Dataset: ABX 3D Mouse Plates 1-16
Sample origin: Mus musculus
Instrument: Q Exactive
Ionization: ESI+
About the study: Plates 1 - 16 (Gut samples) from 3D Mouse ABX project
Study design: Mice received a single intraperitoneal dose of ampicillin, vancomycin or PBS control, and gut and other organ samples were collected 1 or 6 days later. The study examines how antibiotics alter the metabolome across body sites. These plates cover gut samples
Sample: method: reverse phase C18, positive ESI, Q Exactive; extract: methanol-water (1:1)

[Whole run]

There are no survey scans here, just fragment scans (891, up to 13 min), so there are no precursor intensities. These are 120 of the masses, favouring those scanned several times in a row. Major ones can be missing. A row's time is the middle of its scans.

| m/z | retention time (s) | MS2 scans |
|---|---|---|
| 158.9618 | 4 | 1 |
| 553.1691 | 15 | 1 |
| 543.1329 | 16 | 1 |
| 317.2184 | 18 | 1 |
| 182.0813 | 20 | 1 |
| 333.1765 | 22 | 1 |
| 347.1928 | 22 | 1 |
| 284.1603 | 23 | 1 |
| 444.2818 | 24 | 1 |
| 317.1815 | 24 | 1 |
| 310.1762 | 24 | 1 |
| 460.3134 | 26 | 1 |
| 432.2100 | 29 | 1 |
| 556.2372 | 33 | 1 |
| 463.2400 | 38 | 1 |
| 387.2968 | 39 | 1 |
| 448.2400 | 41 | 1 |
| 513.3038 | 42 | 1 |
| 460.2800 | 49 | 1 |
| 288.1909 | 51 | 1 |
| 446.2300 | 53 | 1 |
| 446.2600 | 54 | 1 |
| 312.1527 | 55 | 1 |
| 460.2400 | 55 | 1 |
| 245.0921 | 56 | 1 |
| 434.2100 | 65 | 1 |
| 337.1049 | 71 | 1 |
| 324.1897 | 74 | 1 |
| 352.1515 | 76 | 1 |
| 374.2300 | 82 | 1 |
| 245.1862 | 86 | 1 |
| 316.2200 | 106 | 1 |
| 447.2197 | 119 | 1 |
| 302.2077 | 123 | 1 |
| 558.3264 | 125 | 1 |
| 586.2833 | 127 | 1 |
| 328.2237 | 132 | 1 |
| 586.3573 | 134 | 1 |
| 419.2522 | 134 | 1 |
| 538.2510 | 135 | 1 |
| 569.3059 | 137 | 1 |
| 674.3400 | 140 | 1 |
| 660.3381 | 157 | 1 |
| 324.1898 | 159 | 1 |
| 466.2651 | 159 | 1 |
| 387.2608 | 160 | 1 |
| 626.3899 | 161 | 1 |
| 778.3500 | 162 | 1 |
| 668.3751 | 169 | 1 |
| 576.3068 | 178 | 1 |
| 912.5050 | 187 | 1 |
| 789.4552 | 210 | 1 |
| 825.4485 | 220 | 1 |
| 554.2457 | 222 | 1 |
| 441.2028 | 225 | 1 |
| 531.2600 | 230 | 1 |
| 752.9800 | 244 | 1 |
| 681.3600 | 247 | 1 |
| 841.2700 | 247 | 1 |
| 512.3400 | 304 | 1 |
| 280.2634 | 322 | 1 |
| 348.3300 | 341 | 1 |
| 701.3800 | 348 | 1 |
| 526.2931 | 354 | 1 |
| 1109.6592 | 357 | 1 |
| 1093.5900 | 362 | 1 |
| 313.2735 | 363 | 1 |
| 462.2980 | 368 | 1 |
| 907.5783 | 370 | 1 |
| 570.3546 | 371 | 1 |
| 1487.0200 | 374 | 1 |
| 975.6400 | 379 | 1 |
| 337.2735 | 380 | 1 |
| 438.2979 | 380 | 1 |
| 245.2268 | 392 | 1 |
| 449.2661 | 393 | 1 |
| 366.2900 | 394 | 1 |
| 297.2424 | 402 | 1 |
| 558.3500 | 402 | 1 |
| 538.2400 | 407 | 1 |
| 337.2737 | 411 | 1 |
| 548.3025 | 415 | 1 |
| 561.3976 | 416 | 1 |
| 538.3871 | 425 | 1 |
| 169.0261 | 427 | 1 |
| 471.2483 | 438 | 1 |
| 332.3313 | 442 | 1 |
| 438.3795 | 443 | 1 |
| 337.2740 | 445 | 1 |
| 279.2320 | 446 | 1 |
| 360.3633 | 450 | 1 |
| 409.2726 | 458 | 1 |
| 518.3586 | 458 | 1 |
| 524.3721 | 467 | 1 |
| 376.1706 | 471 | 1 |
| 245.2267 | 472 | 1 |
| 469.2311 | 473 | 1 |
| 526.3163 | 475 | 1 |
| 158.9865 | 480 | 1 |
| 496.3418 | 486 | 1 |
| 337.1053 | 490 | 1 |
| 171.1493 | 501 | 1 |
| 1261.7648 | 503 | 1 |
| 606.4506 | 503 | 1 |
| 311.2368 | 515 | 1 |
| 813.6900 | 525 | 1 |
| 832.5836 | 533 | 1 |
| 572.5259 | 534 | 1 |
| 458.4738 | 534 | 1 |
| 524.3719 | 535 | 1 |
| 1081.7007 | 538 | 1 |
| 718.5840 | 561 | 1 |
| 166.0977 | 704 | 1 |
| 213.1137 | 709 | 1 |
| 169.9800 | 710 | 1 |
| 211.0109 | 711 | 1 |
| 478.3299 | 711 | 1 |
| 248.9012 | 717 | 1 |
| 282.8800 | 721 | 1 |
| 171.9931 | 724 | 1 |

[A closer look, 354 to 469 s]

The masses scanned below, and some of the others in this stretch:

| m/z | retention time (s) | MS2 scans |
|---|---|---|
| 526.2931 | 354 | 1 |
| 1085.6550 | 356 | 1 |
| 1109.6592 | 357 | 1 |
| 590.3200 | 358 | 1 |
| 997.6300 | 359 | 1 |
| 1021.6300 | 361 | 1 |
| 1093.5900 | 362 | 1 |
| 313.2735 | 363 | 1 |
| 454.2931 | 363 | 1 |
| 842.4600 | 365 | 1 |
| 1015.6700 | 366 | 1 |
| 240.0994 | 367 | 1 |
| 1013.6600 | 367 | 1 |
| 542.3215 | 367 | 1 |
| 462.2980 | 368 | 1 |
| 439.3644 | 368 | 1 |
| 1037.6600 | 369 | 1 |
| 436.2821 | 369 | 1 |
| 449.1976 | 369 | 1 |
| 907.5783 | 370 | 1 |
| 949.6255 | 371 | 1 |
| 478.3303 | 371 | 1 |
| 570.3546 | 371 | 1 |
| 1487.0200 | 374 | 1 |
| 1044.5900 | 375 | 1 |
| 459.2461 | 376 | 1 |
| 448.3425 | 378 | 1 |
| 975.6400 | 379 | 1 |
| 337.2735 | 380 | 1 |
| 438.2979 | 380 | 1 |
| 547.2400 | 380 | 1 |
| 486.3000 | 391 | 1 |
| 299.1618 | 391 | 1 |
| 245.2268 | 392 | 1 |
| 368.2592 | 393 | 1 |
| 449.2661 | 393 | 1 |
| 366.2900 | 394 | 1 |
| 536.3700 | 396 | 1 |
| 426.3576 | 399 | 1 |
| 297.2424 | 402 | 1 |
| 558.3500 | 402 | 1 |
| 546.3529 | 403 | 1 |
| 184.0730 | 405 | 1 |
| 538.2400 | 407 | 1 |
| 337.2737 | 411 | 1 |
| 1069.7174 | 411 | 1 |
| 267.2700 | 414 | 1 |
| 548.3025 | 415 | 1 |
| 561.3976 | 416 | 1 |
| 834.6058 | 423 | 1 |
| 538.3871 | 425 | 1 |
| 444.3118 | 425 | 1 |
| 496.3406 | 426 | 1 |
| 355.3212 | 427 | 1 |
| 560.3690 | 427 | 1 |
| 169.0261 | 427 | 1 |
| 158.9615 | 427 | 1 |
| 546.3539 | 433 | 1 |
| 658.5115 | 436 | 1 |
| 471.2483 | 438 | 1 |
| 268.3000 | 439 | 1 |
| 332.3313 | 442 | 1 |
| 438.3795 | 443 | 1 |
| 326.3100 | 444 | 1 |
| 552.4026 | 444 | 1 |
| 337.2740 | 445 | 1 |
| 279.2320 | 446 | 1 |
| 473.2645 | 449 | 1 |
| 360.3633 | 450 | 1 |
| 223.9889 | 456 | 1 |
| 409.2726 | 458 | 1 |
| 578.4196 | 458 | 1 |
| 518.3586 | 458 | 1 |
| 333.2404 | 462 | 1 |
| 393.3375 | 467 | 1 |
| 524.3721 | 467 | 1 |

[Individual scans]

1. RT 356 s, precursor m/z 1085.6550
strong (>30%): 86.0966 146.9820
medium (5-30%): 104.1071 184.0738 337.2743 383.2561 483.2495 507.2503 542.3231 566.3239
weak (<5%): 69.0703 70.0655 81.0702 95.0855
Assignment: Tentatively the lipid LPC 19:3 (C27H50NO7P, [2M+Na]+). This ion alone may not settle the call.
Assigned peaks:
146.9820 C2H5NaO4P+
104.1071 C5H14NO+
95.0855 C7H11+
86.0966 C5H12N+
70.0655 C4H8N+

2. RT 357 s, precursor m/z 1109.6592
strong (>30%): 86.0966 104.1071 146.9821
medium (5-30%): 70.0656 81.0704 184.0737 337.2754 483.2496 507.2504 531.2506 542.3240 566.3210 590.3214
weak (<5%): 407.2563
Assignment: Ion formula probably C56H100N2NaO14P2+. Class: Glycerophospholipids.
Assigned peaks:
146.9821 C2H5NaO4P+
104.1071 C5H14NO+
86.0966 C5H12N+
81.0704 C6H9+
70.0656 C4H8N+

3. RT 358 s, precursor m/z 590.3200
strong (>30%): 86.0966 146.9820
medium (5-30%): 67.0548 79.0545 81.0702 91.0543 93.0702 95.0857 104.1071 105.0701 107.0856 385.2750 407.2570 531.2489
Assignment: Tentatively the lipid LPC 22:6 (C30H50NO7P, [M+Na]+).
Assigned peaks:
531.2489 C27H41NaO7P+ (loss of C3H9N)
385.2750 C25H37O3+
146.9820 C2H5NaO4P+
107.0856 C8H11+
105.0701 C8H9+
104.1071 C5H14NO+
95.0857 C7H11+
93.0702 C7H9+
91.0543 C7H7+
86.0966 C5H12N+
81.0702 C6H9+
79.0545 C6H7+
67.0548 C5H7+

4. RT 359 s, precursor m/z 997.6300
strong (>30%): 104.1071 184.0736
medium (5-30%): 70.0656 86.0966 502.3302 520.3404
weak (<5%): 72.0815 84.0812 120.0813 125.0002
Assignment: Low-mass fragments fit 104.1071 C5H14NO+, 86.0966 C5H12N+, 70.0656 C4H8N+. Commonly read as 104.1071 (choline), though other structures fit.

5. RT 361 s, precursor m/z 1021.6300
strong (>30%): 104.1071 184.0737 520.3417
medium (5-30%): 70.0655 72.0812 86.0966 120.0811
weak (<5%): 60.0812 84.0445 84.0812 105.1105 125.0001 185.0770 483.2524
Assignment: Low-mass fragments fit 120.0811 C8H10N+, 104.1071 C5H14NO+, 86.0966 C5H12N+, 72.0812 C4H10N+, 70.0655 C4H8N+. Commonly read as 104.1071 (choline), though other structures fit.

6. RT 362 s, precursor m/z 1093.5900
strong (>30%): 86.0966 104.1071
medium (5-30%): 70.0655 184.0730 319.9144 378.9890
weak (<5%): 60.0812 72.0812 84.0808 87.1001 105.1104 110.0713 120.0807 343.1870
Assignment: Low-mass fragments fit 104.1071 C5H14NO+, 86.0966 C5H12N+, 70.0655 C4H8N+. Commonly read as 104.1071 (choline), though other structures fit.

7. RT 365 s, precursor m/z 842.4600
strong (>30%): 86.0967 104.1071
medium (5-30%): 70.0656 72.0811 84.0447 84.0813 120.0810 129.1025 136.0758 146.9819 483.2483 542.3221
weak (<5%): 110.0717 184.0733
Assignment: Low-mass fragments fit 136.0758 C8H10NO+, 120.0810 C8H10N+, 104.1071 C5H14NO+, 86.0967 C5H12N+, 84.0813 C5H10N+, 84.0447 C4H6NO+, 72.0811 C4H10N+, 70.0656 C4H8N+. Commonly read as 104.1071 (choline), 84.0813 (lysine or pipecolate immonium), 70.0656 (proline immonium), though other structures fit.

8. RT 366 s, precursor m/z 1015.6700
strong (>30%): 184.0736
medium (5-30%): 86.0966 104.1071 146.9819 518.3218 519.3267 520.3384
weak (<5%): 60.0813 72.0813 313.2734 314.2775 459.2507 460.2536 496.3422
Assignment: Tentatively the lipid LPC 17:1 or its isomer PC O-17:1 (C25H50NO7P, [2M+H]+). This ion alone may not settle the call.
Assigned peaks:
313.2734 C19H37O3+
184.0736 C5H15NO4P+
104.1071 C5H14NO+
86.0966 C5H12N+

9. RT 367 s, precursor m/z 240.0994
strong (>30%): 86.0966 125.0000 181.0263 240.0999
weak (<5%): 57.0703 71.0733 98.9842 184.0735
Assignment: Tentatively C[N+](C)(C)CCOP(=O)(O)OCCC=O or a related isomer (C8H19NO5P, [M]+).
Assigned peaks:
240.0999 C8H19NO5P+ (precursor)
184.0735 C5H15NO4P+ (loss of C3H4O)
181.0263 C5H10O5P+ (loss of C3H9N)
125.0000 C2H6O4P+ (loss of C6H13NO)
86.0966 C5H12N+ (loss of C3H7O5P)

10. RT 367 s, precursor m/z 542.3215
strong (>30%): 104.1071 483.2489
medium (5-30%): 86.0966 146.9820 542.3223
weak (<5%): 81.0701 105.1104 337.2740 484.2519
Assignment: C26H50NNaO7P+; most likely C26H50NO7P as [M+Na]+. No structure assigned.
Assigned peaks:
542.3223 C26H50NNaO7P+ (precursor)
483.2489 C23H41NaO7P+ (loss of C3H9N)
337.2740 C21H37O3+
146.9820 C2H5NaO4P+
104.1071 C5H14NO+
86.0966 C5H12N+

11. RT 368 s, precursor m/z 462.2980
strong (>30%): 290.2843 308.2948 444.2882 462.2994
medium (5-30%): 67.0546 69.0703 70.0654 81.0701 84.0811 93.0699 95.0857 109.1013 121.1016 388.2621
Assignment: Probably LPE O-18:3, C23H44NO6P, as [M+H]+.
Assigned peaks:
462.2994 C23H45NO6P+ (precursor)
444.2882 C23H43NO5P+ (loss of H2O)
388.2621 C20H39NO4P+ (loss of C3H6O2)
308.2948 C20H38NO+ (loss of C3H7O5P)
290.2843 C20H36N+ (loss of C3H9O6P)
121.1016 C9H13+
109.1013 C8H13+
95.0857 C7H11+
93.0699 C7H9+
84.0811 C5H10N+
81.0701 C6H9+
70.0654 C4H8N+
69.0703 C5H9+
67.0546 C5H7+

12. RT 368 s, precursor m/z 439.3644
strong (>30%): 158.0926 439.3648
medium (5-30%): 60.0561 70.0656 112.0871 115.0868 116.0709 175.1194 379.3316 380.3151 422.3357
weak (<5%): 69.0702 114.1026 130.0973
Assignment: Tentatively the lipid FA 18:1 amide of arginine (C24H46N4O3, [M+H]+).
Assigned peaks:
439.3648 C24H47N4O3+ (precursor)
379.3316 C23H43N2O2+ (loss of CH4N2O)
175.1194 C6H15N4O2+
158.0926 C6H12N3O2+
130.0973 C5H12N3O+
116.0709 C5H10NO2+
115.0868 C5H11N2O+
114.1026 C5H12N3+
112.0871 C5H10N3+
70.0656 C4H8N+
69.0702 C5H9+

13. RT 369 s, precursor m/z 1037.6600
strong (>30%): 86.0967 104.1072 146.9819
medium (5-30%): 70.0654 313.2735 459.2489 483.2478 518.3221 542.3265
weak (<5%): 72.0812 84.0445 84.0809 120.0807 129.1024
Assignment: Tentatively the lipid LPC 17:1 or its isomer PC O-17:1 (C25H50NO7P, [2M+Na]+). This ion alone may not settle the call.
Assigned peaks:
518.3221 C24H50NNaO7P+
313.2735 C19H37O3+
146.9819 C2H5NaO4P+
104.1072 C5H14NO+
86.0967 C5H12N+
84.0809 C5H10N+
72.0812 C4H10N+
70.0654 C4H8N+

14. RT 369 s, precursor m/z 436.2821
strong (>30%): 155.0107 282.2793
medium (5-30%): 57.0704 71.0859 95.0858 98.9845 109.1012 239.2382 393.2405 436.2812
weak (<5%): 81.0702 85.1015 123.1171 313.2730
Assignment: Ion formula C21H43NO6P+; adduct and structure open. Class: Glycerophospholipids.
Assigned peaks:
436.2812 C21H43NO6P+ (precursor)
393.2405 C19H38O6P+ (loss of C2H5N)
282.2793 C18H36NO+ (loss of C3H7O5P)
239.2382 C16H31O+ (loss of C5H12NO5P)
155.0107 C3H8O5P+
109.1012 C8H13+
98.9845 H4O4P+
95.0858 C7H11+
85.1015 C6H13+
71.0859 C5H11+
57.0704 C4H9+

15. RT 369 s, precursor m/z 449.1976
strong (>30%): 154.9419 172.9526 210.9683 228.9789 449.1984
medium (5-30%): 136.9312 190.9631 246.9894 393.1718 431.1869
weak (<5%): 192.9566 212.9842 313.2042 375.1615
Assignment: Candidate ion formulas, none certain: C22H34NaO6S+ 0.12. Losses from the precursor: H2O to 431.1869.

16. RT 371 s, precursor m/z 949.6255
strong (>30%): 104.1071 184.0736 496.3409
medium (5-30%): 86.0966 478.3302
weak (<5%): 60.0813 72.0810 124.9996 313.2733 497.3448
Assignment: Low-mass fragments fit 104.1071 C5H14NO+, 86.0966 C5H12N+. Commonly read as 104.1071 (choline), though other structures fit.

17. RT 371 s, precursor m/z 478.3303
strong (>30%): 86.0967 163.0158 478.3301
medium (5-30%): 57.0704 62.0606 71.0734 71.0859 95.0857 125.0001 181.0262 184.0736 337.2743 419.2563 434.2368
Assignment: Probably LPC 16:0, C24H50NO7P, as [M+H-H2O]+.
Assigned peaks:
478.3301 C24H49NO6P+ (precursor)
419.2563 C21H40O6P+ (loss of C3H9N)
337.2743 C21H37O3+
184.0736 C5H15NO4P+
181.0262 C5H10O5P+
163.0158 C5H8O4P+
125.0001 C2H6O4P+
95.0857 C7H11+
86.0967 C5H12N+
71.0859 C5H11+
62.0606 C2H8NO+
57.0704 C4H9+

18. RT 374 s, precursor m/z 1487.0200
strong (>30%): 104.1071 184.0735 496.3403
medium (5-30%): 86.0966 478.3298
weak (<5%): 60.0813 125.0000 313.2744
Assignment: Low-mass fragments fit 104.1071 C5H14NO+, 86.0966 C5H12N+. Commonly read as 104.1071 (choline), though other structures fit.

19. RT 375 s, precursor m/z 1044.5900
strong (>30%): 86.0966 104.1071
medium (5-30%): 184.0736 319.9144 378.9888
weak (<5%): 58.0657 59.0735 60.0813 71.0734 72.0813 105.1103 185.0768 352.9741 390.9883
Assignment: Low-mass fragments fit 104.1071 C5H14NO+, 86.0966 C5H12N+. Commonly read as 104.1071 (choline), though other structures fit.

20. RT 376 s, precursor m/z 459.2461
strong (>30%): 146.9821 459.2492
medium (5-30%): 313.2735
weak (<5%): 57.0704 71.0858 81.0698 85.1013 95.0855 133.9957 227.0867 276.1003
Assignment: Ion formula probably C21H41NaO7P+.
Candidates for C21H41O7P [M+Na]+, with the chance of each:
CCCCCCCCCCCCCCCC(=O)OCC(O)COP1(=O)OCCO1 (in silico), p=0.12
none of these, p=0.88
Assigned peaks:
459.2492 C21H41NaO7P+ (precursor)
313.2735 C19H37O3+ (loss of C2H4NaO4P)
146.9821 C2H5NaO4P+
95.0855 C7H11+
85.1013 C6H13+
81.0698 C6H9+
71.0858 C5H11+
57.0704 C4H9+

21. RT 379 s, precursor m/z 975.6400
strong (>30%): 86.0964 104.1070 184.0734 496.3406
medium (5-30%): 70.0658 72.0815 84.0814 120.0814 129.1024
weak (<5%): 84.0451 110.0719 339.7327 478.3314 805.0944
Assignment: Low-mass fragments fit 120.0814 C8H10N+, 104.1070 C5H14NO+, 86.0964 C5H12N+, 84.0814 C5H10N+, 72.0815 C4H10N+, 70.0658 C4H8N+. Commonly read as 104.1070 (choline), 70.0658 (proline immonium), though other structures fit.

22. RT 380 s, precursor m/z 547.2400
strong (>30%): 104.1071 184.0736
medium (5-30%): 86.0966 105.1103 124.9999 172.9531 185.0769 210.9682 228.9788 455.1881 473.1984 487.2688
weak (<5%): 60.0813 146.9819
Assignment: Low-mass fragments fit 104.1071 C5H14NO+, 86.0966 C5H12N+. Commonly read as 104.1071 (choline), though other structures fit.

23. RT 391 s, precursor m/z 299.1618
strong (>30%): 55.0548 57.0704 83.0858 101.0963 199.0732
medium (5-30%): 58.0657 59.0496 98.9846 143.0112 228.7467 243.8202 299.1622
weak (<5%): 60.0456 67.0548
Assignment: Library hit: Bis(2-butoxyethyl) hydrogen phosphate; C12H27O6P; [M+H]+; CCCCOCCOP(=O)(O)OCCOCCCC.
Assigned peaks:
299.1622 C12H28O6P+ (precursor)
199.0732 C6H16O5P+ (loss of C6H12O)
143.0112 C2H8O5P+ (loss of C10H20O)
101.0963 C6H13O+ (loss of C6H15O5P)
98.9846 H4O4P+
83.0858 C6H11+
59.0496 C3H7O+
57.0704 C4H9+
55.0548 C4H7+

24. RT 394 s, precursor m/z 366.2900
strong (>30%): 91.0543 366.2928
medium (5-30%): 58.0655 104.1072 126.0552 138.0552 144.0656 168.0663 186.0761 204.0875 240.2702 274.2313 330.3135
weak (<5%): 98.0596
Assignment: Low-mass fragments fit 144.0656 C6H10NO3+, 138.0552 C7H8NO2+, 126.0552 C6H8NO2+, 104.1072 C5H14NO+, 91.0543 C7H7+, 58.0655 C3H8N+. Commonly read as 91.0543 (benzyl or tropylium), though other structures fit.

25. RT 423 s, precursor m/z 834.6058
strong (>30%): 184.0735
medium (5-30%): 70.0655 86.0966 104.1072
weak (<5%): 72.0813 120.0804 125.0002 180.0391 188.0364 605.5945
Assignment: [M+H]+ of PC 40:6, C48H84NO8P.
Assigned peaks:
184.0735 C5H15NO4P+
104.1072 C5H14NO+
86.0966 C5H12N+
70.0655 C4H8N+

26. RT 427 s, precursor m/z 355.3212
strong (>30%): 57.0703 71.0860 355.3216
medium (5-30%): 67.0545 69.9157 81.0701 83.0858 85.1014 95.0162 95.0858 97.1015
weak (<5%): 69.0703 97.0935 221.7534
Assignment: Ion formula C22H43O3+; adduct and structure open. Class: Glycerolipids.
Assigned peaks:
355.3216 C22H43O3+ (precursor)
97.1015 C7H13+
95.0858 C7H11+
85.1014 C6H13+
83.0858 C6H11+
81.0701 C6H9+
71.0860 C5H11+
69.0703 C5H9+
67.0545 C5H7+
57.0703 C4H9+

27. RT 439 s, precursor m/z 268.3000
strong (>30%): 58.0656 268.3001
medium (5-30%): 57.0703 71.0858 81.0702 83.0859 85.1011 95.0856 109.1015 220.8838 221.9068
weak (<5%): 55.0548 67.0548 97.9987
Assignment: Ion formula probably C18H38N+.
Assigned peaks:
268.3001 C18H38N+ (precursor)
109.1015 C8H13+
95.0856 C7H11+
85.1011 C6H13+ (loss of C12H25N)
83.0859 C6H11+ (loss of C12H27N)
81.0702 C6H9+
71.0858 C5H11+ (loss of C13H27N)
67.0548 C5H7+
58.0656 C3H8N+
57.0703 C4H9+
55.0548 C4H7+

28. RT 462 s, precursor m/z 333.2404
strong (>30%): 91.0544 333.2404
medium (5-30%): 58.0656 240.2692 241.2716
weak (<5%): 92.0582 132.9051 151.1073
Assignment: Ion formula C19H34NaO3+; adduct and structure open. This ion alone may not settle the call.
Assigned peaks:
333.2404 C19H34NaO3+ (precursor)
91.0544 C7H7+

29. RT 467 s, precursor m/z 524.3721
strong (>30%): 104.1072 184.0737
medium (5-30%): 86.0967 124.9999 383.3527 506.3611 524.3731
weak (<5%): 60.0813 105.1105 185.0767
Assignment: Ion formula C26H55NO7P+; adduct and structure open. Class: Glycerophospholipids.
Assigned peaks:
524.3731 C26H55NO7P+ (precursor)
506.3611 C26H53NO6P+ (loss of H2O)
383.3527 C24H47O3+ (loss of C2H8NO4P)
184.0737 C5H15NO4P+
124.9999 C2H6O4P+
104.1072 C5H14NO+
86.0967 C5H12N+
60.0813 C3H10N+

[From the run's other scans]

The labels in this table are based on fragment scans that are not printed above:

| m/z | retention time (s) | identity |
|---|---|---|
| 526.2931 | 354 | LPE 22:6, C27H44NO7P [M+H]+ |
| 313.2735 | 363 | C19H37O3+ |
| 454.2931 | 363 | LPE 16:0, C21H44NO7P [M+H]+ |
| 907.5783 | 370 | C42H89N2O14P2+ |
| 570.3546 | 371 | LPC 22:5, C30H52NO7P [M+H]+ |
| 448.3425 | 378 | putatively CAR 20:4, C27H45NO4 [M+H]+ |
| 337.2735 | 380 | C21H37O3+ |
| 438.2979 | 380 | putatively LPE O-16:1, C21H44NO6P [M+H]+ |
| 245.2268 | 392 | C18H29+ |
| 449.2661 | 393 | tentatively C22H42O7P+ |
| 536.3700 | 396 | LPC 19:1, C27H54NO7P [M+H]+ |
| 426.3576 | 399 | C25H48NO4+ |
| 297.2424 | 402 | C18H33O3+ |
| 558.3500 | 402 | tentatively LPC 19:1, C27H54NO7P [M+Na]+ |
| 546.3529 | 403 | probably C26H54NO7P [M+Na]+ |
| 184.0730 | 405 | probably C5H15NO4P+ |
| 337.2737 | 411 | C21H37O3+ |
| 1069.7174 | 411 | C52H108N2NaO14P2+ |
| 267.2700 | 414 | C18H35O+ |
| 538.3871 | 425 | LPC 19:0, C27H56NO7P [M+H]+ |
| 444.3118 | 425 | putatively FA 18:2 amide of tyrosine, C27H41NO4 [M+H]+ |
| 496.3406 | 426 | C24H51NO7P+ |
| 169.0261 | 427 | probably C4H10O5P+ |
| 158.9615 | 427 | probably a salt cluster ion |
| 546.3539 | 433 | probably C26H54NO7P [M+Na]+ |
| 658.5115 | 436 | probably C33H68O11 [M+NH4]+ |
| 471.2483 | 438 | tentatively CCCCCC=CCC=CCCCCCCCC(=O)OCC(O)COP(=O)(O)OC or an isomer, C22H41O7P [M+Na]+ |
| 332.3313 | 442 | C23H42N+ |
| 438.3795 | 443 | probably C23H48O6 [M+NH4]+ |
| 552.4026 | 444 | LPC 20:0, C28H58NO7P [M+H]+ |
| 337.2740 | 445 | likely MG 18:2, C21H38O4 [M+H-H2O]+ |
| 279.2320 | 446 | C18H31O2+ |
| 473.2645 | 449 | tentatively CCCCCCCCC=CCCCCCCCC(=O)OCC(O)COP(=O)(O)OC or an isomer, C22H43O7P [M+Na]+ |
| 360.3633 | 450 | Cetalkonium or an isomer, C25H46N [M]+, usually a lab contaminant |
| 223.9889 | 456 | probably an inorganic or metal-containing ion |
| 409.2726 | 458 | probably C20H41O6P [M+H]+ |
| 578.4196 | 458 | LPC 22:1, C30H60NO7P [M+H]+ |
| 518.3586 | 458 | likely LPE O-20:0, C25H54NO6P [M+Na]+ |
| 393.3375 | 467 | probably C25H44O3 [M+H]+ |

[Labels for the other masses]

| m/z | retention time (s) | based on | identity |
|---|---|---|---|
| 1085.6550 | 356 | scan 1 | tentatively LPC 19:3, C27H50NO7P [2M+Na]+ |
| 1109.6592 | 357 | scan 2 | tentatively C56H100N2NaO14P2+ |
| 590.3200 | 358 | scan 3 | tentatively LPC 22:6, C30H50NO7P [M+Na]+ |
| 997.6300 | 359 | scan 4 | unlabelled |
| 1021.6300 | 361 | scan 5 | unlabelled |
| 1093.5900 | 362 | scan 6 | unlabelled |
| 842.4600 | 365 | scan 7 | unlabelled |
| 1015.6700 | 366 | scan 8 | tentatively LPC 17:1 or its isomer PC O-17:1, C25H50NO7P [2M+H]+ |
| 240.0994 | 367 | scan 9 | tentatively C[N+](C)(C)CCOP(=O)(O)OCCC=O or an isomer, C8H19NO5P [M]+ |
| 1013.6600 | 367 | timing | probably [2M+Na]+ of the molecule that gives 478.3303 (likely LPC 16:0) |
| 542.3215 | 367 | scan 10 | probably C26H50NO7P [M+Na]+ |
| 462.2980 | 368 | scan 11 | likely LPE O-18:3, C23H44NO6P [M+H]+ |
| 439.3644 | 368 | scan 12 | tentatively FA 18:1 amide of arginine, C24H46N4O3 [M+H]+ |
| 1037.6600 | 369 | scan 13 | tentatively LPC 17:1 or its isomer PC O-17:1, C25H50NO7P [2M+Na]+ |
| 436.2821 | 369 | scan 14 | C21H43NO6P+ |
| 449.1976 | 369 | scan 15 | unlabelled |
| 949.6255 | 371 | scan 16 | unlabelled |
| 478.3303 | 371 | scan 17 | likely LPC 16:0, C24H50NO7P [M+H-H2O]+ |
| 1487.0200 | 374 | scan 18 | unlabelled |
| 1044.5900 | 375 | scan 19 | unlabelled |
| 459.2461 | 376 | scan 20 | tentatively C21H41NaO7P+ |
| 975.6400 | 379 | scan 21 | unlabelled |
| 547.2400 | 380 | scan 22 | unlabelled |
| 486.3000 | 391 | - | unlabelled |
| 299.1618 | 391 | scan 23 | putatively Bis(2-butoxyethyl) hydrogen phosphate, C12H27O6P [M+H]+, usually a lab contaminant |
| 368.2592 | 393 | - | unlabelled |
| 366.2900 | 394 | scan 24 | unlabelled |
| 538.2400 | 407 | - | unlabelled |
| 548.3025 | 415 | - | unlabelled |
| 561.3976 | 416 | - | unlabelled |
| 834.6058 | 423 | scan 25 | PC 40:6, C48H84NO8P [M+H]+ |
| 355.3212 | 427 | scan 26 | C22H43O3+ |
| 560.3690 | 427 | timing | probably [M+Na]+ of the molecule that gives 538.3871 (LPC 19:0) |
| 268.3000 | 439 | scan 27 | tentatively C18H38N+ |
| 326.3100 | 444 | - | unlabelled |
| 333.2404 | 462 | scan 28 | probably C19H34NaO3+ |
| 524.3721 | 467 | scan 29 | C26H55NO7P+ |

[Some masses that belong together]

- At 371 s, 2 masses probably come from one molecule, likely LPC 16:0 (C24H50NO7P): 478.3303 [M+H-H2O]+ and 1013.6600 [2M+Na]+.
- At 425 s, 2 masses probably come from one molecule, LPC 19:0 (C27H56NO7P): 538.3871 [M+H]+ and 560.3690 [M+Na]+.